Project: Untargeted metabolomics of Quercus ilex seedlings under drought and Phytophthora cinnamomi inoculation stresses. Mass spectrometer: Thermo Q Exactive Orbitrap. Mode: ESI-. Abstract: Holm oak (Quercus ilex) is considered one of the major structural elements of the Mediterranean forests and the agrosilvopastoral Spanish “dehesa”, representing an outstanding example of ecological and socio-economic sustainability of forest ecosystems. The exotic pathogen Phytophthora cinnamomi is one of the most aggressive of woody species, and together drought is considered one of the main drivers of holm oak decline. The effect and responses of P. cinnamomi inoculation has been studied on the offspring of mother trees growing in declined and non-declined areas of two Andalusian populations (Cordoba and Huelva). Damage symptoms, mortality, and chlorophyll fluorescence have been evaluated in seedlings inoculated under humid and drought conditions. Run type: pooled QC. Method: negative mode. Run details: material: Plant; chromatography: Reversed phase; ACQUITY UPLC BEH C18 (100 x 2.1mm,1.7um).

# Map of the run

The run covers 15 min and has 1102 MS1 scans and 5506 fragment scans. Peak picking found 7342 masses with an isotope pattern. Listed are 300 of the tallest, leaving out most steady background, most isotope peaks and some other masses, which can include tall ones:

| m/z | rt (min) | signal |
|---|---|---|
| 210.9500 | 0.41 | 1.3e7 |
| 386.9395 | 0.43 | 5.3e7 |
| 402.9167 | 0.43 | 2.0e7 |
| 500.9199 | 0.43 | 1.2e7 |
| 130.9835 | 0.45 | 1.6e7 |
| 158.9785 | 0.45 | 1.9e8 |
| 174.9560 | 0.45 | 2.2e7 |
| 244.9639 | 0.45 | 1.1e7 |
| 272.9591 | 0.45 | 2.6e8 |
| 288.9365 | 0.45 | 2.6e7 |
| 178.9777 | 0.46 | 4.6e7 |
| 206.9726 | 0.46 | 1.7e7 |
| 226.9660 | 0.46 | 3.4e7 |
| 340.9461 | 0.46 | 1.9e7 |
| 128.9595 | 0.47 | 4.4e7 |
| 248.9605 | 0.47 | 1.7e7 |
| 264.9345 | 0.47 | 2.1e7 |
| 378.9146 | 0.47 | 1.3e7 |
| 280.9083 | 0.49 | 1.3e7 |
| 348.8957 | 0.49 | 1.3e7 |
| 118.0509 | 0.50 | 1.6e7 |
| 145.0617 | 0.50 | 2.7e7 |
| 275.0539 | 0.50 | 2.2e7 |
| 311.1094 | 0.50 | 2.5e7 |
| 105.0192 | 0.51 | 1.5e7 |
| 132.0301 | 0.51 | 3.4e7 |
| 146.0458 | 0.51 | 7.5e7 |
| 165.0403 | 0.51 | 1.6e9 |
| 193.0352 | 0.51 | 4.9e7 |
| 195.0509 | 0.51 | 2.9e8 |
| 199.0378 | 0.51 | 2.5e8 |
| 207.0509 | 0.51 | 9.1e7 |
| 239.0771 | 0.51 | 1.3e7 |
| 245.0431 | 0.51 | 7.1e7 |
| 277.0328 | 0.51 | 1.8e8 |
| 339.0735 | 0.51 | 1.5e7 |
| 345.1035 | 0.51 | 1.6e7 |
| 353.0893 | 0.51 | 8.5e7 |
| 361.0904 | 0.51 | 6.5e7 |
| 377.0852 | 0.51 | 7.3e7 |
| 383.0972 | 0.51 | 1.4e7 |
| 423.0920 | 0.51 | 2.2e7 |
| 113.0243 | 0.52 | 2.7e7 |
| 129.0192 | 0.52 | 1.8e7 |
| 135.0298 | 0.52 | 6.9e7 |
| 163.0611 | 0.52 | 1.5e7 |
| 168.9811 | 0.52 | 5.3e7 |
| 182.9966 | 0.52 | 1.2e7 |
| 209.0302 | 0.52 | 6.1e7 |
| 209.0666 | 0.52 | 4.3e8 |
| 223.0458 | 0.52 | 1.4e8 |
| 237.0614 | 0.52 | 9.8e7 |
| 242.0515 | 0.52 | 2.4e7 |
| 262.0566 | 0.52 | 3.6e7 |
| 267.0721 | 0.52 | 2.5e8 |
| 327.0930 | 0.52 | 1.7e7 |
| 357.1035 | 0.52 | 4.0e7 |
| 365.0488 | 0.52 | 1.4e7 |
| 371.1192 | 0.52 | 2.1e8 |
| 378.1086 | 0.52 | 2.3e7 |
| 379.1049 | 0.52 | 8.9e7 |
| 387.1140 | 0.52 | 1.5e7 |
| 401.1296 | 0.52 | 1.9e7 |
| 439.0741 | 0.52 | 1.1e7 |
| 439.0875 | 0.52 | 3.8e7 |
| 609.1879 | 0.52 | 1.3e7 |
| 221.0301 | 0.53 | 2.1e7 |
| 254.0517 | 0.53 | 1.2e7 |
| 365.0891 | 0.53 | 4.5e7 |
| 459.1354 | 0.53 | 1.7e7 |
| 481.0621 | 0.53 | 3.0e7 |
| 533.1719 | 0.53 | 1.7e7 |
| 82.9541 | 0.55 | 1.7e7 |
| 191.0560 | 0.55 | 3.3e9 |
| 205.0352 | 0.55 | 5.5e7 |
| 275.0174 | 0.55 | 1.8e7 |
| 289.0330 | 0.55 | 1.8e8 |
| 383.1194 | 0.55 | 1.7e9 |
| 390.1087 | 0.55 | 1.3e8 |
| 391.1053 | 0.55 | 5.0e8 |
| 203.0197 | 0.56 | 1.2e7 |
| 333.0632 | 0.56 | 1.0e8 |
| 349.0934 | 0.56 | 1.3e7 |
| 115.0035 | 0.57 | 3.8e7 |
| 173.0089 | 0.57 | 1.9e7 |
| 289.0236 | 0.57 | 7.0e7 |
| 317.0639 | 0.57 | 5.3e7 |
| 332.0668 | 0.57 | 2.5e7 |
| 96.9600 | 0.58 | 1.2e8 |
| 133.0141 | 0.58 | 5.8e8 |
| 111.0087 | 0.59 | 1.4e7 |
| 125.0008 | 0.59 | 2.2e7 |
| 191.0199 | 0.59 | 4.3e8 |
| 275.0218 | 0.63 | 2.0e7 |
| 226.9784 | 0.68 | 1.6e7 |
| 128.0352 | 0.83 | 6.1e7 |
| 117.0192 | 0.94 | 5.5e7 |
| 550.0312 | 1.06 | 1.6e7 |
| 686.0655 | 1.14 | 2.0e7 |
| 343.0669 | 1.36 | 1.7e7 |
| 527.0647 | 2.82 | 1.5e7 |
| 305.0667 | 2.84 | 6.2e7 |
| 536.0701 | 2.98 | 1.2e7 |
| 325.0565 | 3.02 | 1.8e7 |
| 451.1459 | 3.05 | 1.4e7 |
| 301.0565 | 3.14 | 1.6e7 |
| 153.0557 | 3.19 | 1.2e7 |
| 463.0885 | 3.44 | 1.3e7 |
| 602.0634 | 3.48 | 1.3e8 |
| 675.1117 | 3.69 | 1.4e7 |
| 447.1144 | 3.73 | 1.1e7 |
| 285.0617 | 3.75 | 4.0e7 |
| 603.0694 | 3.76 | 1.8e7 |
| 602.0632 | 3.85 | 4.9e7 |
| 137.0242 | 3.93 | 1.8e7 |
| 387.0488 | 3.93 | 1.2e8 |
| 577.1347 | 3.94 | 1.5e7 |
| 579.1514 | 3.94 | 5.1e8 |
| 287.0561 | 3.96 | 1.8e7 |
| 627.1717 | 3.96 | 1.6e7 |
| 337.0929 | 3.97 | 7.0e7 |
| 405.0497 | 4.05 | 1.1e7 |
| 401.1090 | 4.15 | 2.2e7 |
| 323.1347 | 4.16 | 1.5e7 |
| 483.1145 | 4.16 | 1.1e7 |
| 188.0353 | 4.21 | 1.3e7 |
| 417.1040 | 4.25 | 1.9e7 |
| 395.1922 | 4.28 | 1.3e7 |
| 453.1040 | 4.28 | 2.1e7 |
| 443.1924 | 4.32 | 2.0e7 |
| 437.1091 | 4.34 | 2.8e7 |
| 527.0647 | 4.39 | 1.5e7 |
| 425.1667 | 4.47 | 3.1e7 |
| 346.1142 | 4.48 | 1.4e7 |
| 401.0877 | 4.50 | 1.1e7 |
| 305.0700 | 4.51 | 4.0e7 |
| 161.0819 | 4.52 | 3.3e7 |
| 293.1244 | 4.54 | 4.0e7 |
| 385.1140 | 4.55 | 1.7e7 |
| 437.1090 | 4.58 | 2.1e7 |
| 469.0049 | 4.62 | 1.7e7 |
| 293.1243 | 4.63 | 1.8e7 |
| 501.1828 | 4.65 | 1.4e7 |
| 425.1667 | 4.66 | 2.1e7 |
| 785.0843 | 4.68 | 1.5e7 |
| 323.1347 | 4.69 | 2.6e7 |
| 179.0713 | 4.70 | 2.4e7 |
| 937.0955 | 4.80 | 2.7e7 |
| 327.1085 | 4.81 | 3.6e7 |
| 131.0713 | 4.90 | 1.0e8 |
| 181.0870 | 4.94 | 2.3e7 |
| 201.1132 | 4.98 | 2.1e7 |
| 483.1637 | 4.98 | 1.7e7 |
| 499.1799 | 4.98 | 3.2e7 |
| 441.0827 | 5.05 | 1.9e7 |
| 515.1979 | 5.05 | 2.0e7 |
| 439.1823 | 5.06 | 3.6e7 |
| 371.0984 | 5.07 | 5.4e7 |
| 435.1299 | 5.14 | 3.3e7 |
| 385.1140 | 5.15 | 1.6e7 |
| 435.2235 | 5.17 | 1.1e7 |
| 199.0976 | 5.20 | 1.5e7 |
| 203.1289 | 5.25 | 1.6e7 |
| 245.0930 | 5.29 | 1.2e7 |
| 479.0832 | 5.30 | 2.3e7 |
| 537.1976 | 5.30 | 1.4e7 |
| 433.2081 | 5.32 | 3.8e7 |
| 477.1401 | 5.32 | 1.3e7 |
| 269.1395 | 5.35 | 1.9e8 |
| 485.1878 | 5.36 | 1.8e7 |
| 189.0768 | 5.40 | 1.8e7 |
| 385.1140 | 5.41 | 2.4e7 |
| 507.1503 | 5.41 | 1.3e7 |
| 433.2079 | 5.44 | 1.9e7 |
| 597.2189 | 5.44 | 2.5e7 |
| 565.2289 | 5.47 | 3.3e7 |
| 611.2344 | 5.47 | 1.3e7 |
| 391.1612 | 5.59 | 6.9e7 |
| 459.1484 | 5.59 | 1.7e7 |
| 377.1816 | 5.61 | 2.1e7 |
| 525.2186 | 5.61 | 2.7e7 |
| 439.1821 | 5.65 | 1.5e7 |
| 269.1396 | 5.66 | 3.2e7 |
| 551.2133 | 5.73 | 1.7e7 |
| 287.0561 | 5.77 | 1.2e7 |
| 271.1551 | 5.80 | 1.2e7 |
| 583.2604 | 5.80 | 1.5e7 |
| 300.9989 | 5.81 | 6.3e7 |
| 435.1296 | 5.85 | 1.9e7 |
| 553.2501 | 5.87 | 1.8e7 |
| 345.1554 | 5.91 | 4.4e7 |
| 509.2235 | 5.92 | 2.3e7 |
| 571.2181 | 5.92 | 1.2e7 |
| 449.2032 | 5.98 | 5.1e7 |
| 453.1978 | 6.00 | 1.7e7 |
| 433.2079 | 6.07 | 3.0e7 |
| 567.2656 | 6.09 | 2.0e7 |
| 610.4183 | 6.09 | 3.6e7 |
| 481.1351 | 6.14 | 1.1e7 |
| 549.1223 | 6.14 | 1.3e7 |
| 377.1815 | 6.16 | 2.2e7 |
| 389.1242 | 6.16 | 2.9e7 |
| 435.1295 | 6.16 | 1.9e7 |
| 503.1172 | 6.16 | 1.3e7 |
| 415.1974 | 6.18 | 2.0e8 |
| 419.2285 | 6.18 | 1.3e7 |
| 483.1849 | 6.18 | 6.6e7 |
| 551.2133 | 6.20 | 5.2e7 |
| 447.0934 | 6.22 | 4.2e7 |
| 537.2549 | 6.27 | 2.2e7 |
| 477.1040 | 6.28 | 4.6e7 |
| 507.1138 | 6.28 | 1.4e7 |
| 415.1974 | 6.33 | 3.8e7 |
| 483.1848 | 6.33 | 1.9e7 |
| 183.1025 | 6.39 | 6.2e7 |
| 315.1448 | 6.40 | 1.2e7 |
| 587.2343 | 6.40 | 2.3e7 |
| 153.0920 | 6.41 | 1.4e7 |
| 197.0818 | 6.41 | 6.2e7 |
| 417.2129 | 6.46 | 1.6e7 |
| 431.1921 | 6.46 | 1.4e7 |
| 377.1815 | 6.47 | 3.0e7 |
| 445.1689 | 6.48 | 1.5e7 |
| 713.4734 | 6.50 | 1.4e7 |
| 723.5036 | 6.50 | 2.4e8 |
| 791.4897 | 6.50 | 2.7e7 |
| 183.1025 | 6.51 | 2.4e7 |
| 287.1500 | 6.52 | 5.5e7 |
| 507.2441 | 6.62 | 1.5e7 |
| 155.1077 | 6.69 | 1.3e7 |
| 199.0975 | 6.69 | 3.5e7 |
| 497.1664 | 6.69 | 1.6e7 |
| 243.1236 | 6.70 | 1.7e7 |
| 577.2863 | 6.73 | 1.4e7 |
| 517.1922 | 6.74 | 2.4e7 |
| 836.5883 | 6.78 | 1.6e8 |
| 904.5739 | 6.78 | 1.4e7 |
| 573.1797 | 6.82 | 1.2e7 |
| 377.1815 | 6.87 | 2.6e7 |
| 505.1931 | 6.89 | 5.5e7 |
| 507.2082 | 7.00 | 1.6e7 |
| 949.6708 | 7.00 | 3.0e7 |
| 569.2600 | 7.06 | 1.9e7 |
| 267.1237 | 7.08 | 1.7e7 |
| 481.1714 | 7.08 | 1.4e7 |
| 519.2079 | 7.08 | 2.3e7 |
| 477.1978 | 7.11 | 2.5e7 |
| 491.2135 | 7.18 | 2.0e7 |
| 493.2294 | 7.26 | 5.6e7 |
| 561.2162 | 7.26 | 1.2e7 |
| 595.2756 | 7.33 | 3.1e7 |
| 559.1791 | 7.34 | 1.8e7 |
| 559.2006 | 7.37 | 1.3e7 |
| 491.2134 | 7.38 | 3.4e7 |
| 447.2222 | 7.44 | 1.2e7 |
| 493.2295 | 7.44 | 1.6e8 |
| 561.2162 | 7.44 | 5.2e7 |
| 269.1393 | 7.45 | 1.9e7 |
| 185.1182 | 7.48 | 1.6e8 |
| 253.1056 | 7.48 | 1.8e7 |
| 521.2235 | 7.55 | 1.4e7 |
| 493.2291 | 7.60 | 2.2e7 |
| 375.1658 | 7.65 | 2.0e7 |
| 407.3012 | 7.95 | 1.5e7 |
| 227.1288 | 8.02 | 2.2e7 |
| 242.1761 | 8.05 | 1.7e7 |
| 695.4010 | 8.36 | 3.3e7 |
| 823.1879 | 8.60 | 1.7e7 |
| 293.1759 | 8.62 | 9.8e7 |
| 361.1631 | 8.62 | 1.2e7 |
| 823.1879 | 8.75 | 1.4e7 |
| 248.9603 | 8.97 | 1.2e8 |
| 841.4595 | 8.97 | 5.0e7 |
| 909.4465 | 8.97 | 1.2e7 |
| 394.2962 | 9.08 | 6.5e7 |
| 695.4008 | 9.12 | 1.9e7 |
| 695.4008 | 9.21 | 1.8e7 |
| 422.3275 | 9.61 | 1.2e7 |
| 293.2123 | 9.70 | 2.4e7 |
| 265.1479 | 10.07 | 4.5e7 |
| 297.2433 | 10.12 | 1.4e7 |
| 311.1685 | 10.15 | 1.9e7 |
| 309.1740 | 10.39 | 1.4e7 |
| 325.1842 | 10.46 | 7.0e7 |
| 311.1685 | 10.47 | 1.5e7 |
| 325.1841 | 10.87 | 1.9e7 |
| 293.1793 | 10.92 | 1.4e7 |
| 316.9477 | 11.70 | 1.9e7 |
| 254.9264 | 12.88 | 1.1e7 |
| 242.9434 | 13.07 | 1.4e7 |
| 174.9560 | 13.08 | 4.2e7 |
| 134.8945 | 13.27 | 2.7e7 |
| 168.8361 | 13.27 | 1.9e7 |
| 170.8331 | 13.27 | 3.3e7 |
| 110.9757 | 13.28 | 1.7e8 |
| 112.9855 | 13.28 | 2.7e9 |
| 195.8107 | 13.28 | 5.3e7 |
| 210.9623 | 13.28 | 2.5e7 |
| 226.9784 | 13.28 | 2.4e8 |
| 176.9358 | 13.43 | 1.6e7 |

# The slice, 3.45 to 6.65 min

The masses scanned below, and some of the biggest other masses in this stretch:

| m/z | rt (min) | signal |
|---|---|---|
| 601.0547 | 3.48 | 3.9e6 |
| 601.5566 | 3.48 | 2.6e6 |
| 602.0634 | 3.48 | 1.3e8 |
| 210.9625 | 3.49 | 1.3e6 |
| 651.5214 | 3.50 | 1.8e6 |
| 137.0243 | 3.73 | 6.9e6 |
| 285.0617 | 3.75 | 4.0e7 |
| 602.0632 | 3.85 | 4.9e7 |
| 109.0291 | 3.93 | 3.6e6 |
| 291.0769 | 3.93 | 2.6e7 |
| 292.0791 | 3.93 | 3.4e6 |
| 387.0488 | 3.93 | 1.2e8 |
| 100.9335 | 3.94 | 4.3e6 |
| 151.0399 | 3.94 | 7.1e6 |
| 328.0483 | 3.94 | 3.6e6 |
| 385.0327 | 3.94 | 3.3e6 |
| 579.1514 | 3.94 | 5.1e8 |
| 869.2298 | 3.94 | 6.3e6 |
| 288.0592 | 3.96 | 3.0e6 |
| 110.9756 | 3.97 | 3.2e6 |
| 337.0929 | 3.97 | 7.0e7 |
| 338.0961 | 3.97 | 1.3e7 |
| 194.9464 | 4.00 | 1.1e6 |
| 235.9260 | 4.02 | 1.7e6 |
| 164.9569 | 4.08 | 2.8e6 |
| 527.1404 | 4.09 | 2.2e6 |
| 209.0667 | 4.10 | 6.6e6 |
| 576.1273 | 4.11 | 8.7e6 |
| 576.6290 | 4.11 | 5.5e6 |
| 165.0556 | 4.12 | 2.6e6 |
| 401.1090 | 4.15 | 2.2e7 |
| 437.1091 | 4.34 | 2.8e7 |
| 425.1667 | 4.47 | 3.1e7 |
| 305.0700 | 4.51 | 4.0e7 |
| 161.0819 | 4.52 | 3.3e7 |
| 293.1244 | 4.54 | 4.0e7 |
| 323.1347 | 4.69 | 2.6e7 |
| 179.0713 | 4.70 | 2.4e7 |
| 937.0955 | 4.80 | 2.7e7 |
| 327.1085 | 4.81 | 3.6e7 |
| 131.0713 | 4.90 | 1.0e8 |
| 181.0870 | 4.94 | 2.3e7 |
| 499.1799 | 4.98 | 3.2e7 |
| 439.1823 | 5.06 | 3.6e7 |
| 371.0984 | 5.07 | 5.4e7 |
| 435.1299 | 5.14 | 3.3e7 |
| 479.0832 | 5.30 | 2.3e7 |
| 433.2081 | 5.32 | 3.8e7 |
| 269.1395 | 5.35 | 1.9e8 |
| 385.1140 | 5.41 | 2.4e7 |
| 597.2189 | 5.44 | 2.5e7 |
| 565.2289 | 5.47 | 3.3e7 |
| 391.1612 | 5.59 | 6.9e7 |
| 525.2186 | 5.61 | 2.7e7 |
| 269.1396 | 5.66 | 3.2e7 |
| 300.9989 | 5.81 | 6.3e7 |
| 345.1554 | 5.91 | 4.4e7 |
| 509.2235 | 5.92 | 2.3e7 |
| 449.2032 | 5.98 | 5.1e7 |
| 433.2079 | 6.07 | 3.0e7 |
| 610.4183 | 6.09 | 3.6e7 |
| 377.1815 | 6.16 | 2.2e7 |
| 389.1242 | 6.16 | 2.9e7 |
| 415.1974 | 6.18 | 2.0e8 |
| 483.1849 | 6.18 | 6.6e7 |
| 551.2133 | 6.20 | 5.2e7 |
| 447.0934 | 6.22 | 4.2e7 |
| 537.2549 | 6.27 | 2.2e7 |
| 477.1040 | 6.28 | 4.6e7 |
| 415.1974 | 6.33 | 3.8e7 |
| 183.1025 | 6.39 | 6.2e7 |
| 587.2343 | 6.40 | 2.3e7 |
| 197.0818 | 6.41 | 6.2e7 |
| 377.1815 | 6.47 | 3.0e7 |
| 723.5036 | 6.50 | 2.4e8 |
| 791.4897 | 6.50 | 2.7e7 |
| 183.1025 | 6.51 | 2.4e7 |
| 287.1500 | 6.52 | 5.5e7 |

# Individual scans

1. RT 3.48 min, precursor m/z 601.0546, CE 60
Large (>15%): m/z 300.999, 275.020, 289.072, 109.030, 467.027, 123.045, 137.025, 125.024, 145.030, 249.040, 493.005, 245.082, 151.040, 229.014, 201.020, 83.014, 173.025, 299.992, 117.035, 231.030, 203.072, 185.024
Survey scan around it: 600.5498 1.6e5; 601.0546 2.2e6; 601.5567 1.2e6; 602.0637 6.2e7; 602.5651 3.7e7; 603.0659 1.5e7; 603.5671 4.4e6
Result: Small ions: 125.024 C6H5O3-, 123.045 C7H7O2-, 109.030 C6H5O2-, 83.014 C4H3O2-.

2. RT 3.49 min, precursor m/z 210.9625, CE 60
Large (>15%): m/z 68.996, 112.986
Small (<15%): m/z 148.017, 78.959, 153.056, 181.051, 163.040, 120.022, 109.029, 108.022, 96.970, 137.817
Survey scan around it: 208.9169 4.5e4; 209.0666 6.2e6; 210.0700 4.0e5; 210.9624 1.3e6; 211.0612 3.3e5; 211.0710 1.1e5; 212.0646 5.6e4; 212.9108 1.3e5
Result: Reads as inorganic or metal-containing ion.

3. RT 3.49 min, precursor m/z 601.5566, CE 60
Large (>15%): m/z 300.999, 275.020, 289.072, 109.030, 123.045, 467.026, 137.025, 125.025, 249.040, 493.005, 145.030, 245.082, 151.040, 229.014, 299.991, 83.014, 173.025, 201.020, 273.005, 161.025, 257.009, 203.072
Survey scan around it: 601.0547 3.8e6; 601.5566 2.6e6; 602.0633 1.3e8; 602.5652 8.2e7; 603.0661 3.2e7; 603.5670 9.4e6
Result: Small ions: 125.025 C6H5O3-, 123.045 C7H7O2-, 109.030 C6H5O2-, 83.014 C4H3O2-.

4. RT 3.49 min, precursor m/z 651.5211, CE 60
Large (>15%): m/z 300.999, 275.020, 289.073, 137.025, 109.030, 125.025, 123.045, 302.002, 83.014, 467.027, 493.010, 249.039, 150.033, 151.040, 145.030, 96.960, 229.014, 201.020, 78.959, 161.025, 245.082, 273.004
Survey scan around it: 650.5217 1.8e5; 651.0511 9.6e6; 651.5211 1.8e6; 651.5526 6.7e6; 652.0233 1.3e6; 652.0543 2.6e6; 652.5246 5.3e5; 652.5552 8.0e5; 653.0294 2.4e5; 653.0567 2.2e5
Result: Small ions: 125.025 C6H5O3-, 123.045 C7H7O2-, 109.030 C6H5O2-, 83.014 C4H3O2-. The spectrum may be mixed.

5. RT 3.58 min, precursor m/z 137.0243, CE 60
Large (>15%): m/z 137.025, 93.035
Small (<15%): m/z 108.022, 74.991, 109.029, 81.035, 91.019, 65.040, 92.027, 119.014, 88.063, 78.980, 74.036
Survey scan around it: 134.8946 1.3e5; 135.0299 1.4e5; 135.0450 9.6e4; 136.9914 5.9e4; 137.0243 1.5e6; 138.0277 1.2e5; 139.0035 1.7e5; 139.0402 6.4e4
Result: Losses from the precursor: CO to 109.029, CO2 to 93.035. Composition C7H5O3-; not identified further. Likely class: Benzene and substituted derivatives. This scan alone may not settle the call.

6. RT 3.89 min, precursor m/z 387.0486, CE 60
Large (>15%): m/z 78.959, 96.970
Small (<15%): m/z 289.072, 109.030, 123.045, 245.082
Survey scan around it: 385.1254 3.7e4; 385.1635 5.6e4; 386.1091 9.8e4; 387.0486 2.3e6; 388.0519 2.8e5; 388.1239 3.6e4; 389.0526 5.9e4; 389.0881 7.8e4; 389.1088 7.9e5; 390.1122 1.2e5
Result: C15H16O10P-; most likely C15H17O10P as [M-H]-. No structure assigned.

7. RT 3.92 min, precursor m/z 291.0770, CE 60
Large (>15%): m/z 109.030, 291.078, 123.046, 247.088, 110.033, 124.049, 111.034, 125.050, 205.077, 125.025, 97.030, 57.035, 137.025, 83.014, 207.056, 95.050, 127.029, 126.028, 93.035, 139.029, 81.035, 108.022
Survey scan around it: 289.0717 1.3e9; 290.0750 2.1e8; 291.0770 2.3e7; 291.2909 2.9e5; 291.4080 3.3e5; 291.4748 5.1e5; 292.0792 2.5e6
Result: Losses from the precursor: CO2 to 247.088, C3H2O3 to 205.077. Small ions: 125.025 C6H5O3-, 123.046 C7H7O2-, 109.030 C6H5O2-, 97.030 C5H5O2-, 57.035 C3H5O-. Candidate ion formulas, none certain: C9H15N4O5S-, score 0.19.

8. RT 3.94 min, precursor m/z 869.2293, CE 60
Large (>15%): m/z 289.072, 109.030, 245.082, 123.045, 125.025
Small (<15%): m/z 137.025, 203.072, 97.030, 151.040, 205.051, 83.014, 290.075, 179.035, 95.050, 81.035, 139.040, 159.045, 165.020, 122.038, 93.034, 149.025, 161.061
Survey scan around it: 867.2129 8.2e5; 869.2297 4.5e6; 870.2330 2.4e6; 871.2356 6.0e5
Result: Small ions: 125.025 C6H5O3-, 123.045 C7H7O2-, 109.030 C6H5O2-, 97.030 C5H5O2-, 83.014 C4H3O2-.

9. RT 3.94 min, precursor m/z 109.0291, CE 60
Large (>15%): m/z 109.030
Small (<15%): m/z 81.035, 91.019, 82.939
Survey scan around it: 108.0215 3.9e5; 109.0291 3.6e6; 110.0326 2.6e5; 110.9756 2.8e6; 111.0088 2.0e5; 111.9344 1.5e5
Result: Losses from the precursor: H2O to 91.019, CO to 81.035. Ion formula probably C6H5O2-.
Chance of each structure for C6H6O2 [M-H]-: Hydroquinone, Oc1ccc(O)cc1 27% | other 73%

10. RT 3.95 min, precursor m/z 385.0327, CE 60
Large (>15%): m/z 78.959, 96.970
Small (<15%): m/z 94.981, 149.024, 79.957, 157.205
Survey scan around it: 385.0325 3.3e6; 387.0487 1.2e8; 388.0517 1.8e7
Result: Reads as inorganic or metal-containing ion.

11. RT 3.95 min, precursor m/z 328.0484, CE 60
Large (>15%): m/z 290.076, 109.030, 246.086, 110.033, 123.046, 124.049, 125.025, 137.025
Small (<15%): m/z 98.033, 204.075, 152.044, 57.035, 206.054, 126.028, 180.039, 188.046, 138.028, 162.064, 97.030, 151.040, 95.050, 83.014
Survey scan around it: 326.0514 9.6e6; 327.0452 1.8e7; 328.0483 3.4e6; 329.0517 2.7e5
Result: Small ions: 125.025 C6H5O3-, 109.030 C6H5O2-, 97.030 C5H5O2-, 95.050 C6H7O-, 57.035 C3H5O-.

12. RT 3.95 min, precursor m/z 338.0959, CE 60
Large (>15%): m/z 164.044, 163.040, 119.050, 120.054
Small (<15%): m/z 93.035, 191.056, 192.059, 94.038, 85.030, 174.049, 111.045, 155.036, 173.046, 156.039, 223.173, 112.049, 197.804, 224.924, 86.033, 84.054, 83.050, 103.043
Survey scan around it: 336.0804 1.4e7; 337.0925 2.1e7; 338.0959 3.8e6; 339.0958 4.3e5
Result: Ion formula probably C16H17O8-. The selected precursor is its M+1 isotope peak.

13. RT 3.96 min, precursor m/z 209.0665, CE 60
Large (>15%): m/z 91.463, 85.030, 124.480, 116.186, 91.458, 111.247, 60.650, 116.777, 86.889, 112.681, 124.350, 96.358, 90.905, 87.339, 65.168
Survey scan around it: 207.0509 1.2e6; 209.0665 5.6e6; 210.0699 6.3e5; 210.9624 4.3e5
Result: Composition C7H13O7-; not identified further. Much of the strong signal is not assigned to this ion.

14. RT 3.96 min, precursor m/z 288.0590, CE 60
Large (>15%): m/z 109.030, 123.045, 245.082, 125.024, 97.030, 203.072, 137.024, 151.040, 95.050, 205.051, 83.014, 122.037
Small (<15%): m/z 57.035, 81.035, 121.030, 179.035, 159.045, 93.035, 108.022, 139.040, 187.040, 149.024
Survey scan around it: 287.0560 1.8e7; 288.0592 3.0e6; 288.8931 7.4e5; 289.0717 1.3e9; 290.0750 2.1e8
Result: Small ions: 125.024 C6H5O3-, 123.045 C7H7O2-, 109.030 C6H5O2-, 97.030 C5H5O2-, 95.050 C6H7O-.

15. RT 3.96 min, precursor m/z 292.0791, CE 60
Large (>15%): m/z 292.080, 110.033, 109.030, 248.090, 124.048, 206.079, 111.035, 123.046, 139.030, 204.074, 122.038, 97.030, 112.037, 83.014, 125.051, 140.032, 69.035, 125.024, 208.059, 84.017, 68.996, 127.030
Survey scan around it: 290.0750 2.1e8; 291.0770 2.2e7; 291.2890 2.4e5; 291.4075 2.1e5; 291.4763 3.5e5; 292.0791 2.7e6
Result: Losses from the precursor: CO2 to 248.090, C3H2O3 to 206.079. Small ions: 125.024 C6H5O3-, 109.030 C6H5O2-, 97.030 C5H5O2-, 83.014 C4H3O2-, 69.035 C4H5O-.

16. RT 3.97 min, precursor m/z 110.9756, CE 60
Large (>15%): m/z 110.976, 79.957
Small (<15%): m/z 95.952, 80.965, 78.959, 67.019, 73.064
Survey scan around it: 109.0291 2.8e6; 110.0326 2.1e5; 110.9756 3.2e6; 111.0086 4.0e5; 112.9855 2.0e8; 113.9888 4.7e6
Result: Reads as magnesium adduct ion (MgC3H3OS-).

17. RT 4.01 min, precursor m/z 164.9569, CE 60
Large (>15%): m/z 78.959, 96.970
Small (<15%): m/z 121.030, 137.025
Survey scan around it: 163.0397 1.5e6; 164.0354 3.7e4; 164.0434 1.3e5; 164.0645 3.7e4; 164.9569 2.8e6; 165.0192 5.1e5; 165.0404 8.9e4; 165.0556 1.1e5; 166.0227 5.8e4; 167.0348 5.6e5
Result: [M+Na-2H]- of CH5O6P; a weak lead is dihydroxymethyl dihydrogen phosphate, O=P(O)(O)OC(O)O or something close to it. This ion alone may not settle the call.

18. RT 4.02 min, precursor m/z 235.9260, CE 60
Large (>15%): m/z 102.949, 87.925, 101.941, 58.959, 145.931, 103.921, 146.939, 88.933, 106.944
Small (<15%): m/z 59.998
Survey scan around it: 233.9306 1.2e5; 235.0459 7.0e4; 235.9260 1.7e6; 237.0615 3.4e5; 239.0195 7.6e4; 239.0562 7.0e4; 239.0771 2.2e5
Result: Reads as inorganic or metal-containing ion.

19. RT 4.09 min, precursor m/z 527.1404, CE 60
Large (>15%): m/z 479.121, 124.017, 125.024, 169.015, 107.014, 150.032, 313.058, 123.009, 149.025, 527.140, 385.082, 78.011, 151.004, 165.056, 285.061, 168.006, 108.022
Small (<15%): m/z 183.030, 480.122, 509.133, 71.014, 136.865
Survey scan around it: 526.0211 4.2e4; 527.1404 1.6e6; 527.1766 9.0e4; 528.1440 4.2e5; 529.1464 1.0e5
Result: [M-H]- of C23H28O14; a weak lead is COc1cc(C(O)C(CO)OC2OC(COC(=O)c3cc(O)c(O)c(O)c3)C(O)C(O)C2O)ccc1O or something close to it.

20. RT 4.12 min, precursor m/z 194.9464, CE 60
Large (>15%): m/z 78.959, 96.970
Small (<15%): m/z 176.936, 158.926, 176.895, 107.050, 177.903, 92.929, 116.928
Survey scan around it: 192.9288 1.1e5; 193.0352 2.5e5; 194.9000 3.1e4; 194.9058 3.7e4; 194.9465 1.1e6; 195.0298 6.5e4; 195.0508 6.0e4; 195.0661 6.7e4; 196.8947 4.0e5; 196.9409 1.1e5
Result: Reads as inorganic or metal-containing ion.

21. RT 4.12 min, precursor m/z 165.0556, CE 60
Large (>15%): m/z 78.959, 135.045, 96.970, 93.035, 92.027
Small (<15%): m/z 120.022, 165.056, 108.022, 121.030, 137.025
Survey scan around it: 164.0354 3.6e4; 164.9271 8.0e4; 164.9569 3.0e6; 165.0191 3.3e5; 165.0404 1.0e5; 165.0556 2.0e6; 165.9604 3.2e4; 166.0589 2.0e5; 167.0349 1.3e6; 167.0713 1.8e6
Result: Losses from the precursor: CH2O to 135.045. Composition C9H9O3-; not identified further. Much of the strong signal is not assigned to this ion. The spectrum may be mixed.

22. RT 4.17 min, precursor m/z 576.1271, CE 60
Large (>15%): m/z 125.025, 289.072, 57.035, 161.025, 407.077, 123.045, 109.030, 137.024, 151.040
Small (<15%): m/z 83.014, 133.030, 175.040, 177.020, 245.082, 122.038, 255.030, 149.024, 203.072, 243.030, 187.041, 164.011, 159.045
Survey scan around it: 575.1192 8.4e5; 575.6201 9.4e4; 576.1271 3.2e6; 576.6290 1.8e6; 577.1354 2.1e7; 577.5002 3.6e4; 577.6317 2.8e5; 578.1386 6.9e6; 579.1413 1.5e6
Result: Reads as multiply charged ion. This ion alone may not settle the call.

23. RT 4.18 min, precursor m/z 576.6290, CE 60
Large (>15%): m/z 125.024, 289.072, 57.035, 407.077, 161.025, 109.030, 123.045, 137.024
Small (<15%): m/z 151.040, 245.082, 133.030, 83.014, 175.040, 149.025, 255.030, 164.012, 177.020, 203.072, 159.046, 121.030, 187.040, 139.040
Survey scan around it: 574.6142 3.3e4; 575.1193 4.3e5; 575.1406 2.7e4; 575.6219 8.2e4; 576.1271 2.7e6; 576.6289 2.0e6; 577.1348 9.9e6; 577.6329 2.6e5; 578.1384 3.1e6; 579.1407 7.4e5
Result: Small ions: 125.024 C6H5O3-, 123.045 C7H7O2-, 109.030 C6H5O2-, 83.014 C4H3O2-, 57.035 C3H5O-.

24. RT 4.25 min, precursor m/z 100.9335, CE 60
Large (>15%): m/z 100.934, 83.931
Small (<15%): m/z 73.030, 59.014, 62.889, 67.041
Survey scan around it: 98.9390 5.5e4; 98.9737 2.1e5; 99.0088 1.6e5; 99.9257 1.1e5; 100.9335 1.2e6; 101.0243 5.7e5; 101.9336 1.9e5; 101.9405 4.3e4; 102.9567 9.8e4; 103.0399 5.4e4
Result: Not annotated.

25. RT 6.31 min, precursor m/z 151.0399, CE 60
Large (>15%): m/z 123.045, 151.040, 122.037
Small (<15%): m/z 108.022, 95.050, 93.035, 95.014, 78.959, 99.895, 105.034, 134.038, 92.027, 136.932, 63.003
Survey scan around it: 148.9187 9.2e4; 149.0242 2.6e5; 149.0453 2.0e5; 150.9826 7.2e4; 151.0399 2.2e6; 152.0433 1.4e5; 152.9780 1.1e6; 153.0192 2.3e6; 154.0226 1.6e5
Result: Composition C8H7O3-; not identified further.

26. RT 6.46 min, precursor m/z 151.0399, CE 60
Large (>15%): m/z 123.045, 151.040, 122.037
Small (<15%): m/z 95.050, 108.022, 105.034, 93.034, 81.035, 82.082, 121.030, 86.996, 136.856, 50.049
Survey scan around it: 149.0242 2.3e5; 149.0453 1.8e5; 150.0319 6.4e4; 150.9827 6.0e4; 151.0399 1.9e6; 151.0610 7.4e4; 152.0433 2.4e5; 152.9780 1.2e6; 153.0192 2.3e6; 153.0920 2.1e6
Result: Composition C8H7O3-; not identified further.

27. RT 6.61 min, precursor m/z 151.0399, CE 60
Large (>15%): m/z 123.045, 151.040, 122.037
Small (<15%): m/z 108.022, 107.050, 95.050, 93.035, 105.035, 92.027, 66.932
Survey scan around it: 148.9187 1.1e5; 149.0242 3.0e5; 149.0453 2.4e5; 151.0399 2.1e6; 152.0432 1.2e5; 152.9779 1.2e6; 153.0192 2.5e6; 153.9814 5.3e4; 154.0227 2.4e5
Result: Composition C8H7O3-; not identified further.

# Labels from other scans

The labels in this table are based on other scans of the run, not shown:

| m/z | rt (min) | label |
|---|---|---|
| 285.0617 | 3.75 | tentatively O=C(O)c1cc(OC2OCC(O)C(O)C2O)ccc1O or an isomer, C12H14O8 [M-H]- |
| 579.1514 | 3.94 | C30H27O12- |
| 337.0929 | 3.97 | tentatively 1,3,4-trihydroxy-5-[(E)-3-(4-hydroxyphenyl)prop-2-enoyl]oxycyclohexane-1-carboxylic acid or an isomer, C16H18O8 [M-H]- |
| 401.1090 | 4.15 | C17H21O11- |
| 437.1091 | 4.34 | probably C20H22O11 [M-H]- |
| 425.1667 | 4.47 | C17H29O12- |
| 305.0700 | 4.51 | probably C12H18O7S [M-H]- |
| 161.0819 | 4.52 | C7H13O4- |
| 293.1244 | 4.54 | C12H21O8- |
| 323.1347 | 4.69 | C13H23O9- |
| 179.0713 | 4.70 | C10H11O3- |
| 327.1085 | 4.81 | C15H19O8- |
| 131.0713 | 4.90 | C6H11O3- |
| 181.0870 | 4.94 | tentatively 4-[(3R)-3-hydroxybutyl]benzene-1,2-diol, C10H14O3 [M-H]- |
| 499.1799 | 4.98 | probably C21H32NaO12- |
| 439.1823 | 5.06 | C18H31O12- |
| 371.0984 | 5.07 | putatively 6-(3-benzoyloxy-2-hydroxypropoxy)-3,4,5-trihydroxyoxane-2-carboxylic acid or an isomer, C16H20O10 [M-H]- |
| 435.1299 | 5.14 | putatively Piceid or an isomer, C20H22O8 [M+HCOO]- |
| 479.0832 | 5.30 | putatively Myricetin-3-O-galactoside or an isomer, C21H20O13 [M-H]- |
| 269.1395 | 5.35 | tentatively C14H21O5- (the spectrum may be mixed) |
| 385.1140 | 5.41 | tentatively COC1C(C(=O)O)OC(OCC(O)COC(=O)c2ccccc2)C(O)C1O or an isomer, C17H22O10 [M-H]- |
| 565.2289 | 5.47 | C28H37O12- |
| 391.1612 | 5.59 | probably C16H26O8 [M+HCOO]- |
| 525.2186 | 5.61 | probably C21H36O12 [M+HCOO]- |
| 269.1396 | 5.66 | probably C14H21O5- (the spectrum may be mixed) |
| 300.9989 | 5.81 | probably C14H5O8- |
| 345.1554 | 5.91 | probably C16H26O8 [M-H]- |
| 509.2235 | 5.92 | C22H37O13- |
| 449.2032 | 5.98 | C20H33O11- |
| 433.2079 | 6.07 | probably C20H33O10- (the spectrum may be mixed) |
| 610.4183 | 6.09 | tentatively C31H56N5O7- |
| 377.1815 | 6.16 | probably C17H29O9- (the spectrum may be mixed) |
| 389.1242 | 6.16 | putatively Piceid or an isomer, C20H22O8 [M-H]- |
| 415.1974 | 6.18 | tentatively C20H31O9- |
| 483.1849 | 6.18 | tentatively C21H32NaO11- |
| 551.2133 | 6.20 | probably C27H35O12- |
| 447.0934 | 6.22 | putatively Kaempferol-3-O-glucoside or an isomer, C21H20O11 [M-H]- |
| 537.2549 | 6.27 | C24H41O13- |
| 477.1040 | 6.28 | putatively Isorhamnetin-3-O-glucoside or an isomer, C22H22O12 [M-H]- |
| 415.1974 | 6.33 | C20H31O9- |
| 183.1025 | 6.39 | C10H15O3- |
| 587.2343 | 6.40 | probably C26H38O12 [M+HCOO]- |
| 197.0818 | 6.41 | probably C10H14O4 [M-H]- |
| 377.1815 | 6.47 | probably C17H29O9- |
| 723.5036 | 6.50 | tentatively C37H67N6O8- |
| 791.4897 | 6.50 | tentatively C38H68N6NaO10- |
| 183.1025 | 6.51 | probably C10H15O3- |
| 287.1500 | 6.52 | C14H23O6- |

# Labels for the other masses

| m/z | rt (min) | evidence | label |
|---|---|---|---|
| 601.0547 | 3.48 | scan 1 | not assigned |
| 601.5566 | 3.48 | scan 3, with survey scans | probably an isotope peak of 601.0547 |
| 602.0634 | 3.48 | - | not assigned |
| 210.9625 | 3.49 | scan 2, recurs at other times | probably an inorganic or metal-containing ion (perhaps background, or a peak's tail) |
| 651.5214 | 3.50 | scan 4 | not assigned |
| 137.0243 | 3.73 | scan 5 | probably C7H5O3- |
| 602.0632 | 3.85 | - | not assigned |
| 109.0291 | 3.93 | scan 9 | tentatively C6H5O2- |
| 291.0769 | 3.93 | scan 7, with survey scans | probably an isotope peak of 289.0717 |
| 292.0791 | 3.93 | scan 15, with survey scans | probably an isotope peak of 289.0717 |
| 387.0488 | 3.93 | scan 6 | probably C15H17O10P [M-H]- |
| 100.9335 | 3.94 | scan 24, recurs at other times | not assigned (perhaps background, or a peak's tail) |
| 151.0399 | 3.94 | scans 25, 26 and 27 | C8H7O3- |
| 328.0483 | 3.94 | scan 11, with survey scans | probably an isotope peak of 325.0482 |
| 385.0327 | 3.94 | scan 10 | probably an inorganic or metal-containing ion |
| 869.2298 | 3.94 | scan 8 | not assigned |
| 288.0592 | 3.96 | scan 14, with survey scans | probably an isotope peak of 287.0561 |
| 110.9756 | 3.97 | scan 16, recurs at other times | probably a magnesium adduct ion (perhaps background, or a peak's tail) |
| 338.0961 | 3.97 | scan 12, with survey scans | probably an isotope peak of 337.0929 |
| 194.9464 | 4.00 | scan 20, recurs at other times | probably an inorganic or metal-containing ion (perhaps background, or a peak's tail) |
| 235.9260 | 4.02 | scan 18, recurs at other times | probably an inorganic or metal-containing ion (perhaps background, or a peak's tail) |
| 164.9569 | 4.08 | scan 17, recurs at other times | tentatively dihydroxymethyl dihydrogen phosphate or an isomer, CH5O6P [M+Na-2H]- (perhaps background, or a peak's tail) |
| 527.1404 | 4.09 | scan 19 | tentatively COc1cc(C(O)C(CO)OC2OC(COC(=O)c3cc(O)c(O)c(O)c3)C(O)C(O)C2O)ccc1O or an isomer, C23H28O14 [M-H]- |
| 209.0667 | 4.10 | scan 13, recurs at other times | probably C7H13O7- (the spectrum may be mixed) (perhaps background, or a peak's tail) |
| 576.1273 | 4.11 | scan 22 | probably a multiply charged ion |
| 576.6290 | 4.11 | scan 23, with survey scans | probably an isotope peak of 576.1273 |
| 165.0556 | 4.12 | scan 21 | probably C9H9O3- (the spectrum may be mixed) |
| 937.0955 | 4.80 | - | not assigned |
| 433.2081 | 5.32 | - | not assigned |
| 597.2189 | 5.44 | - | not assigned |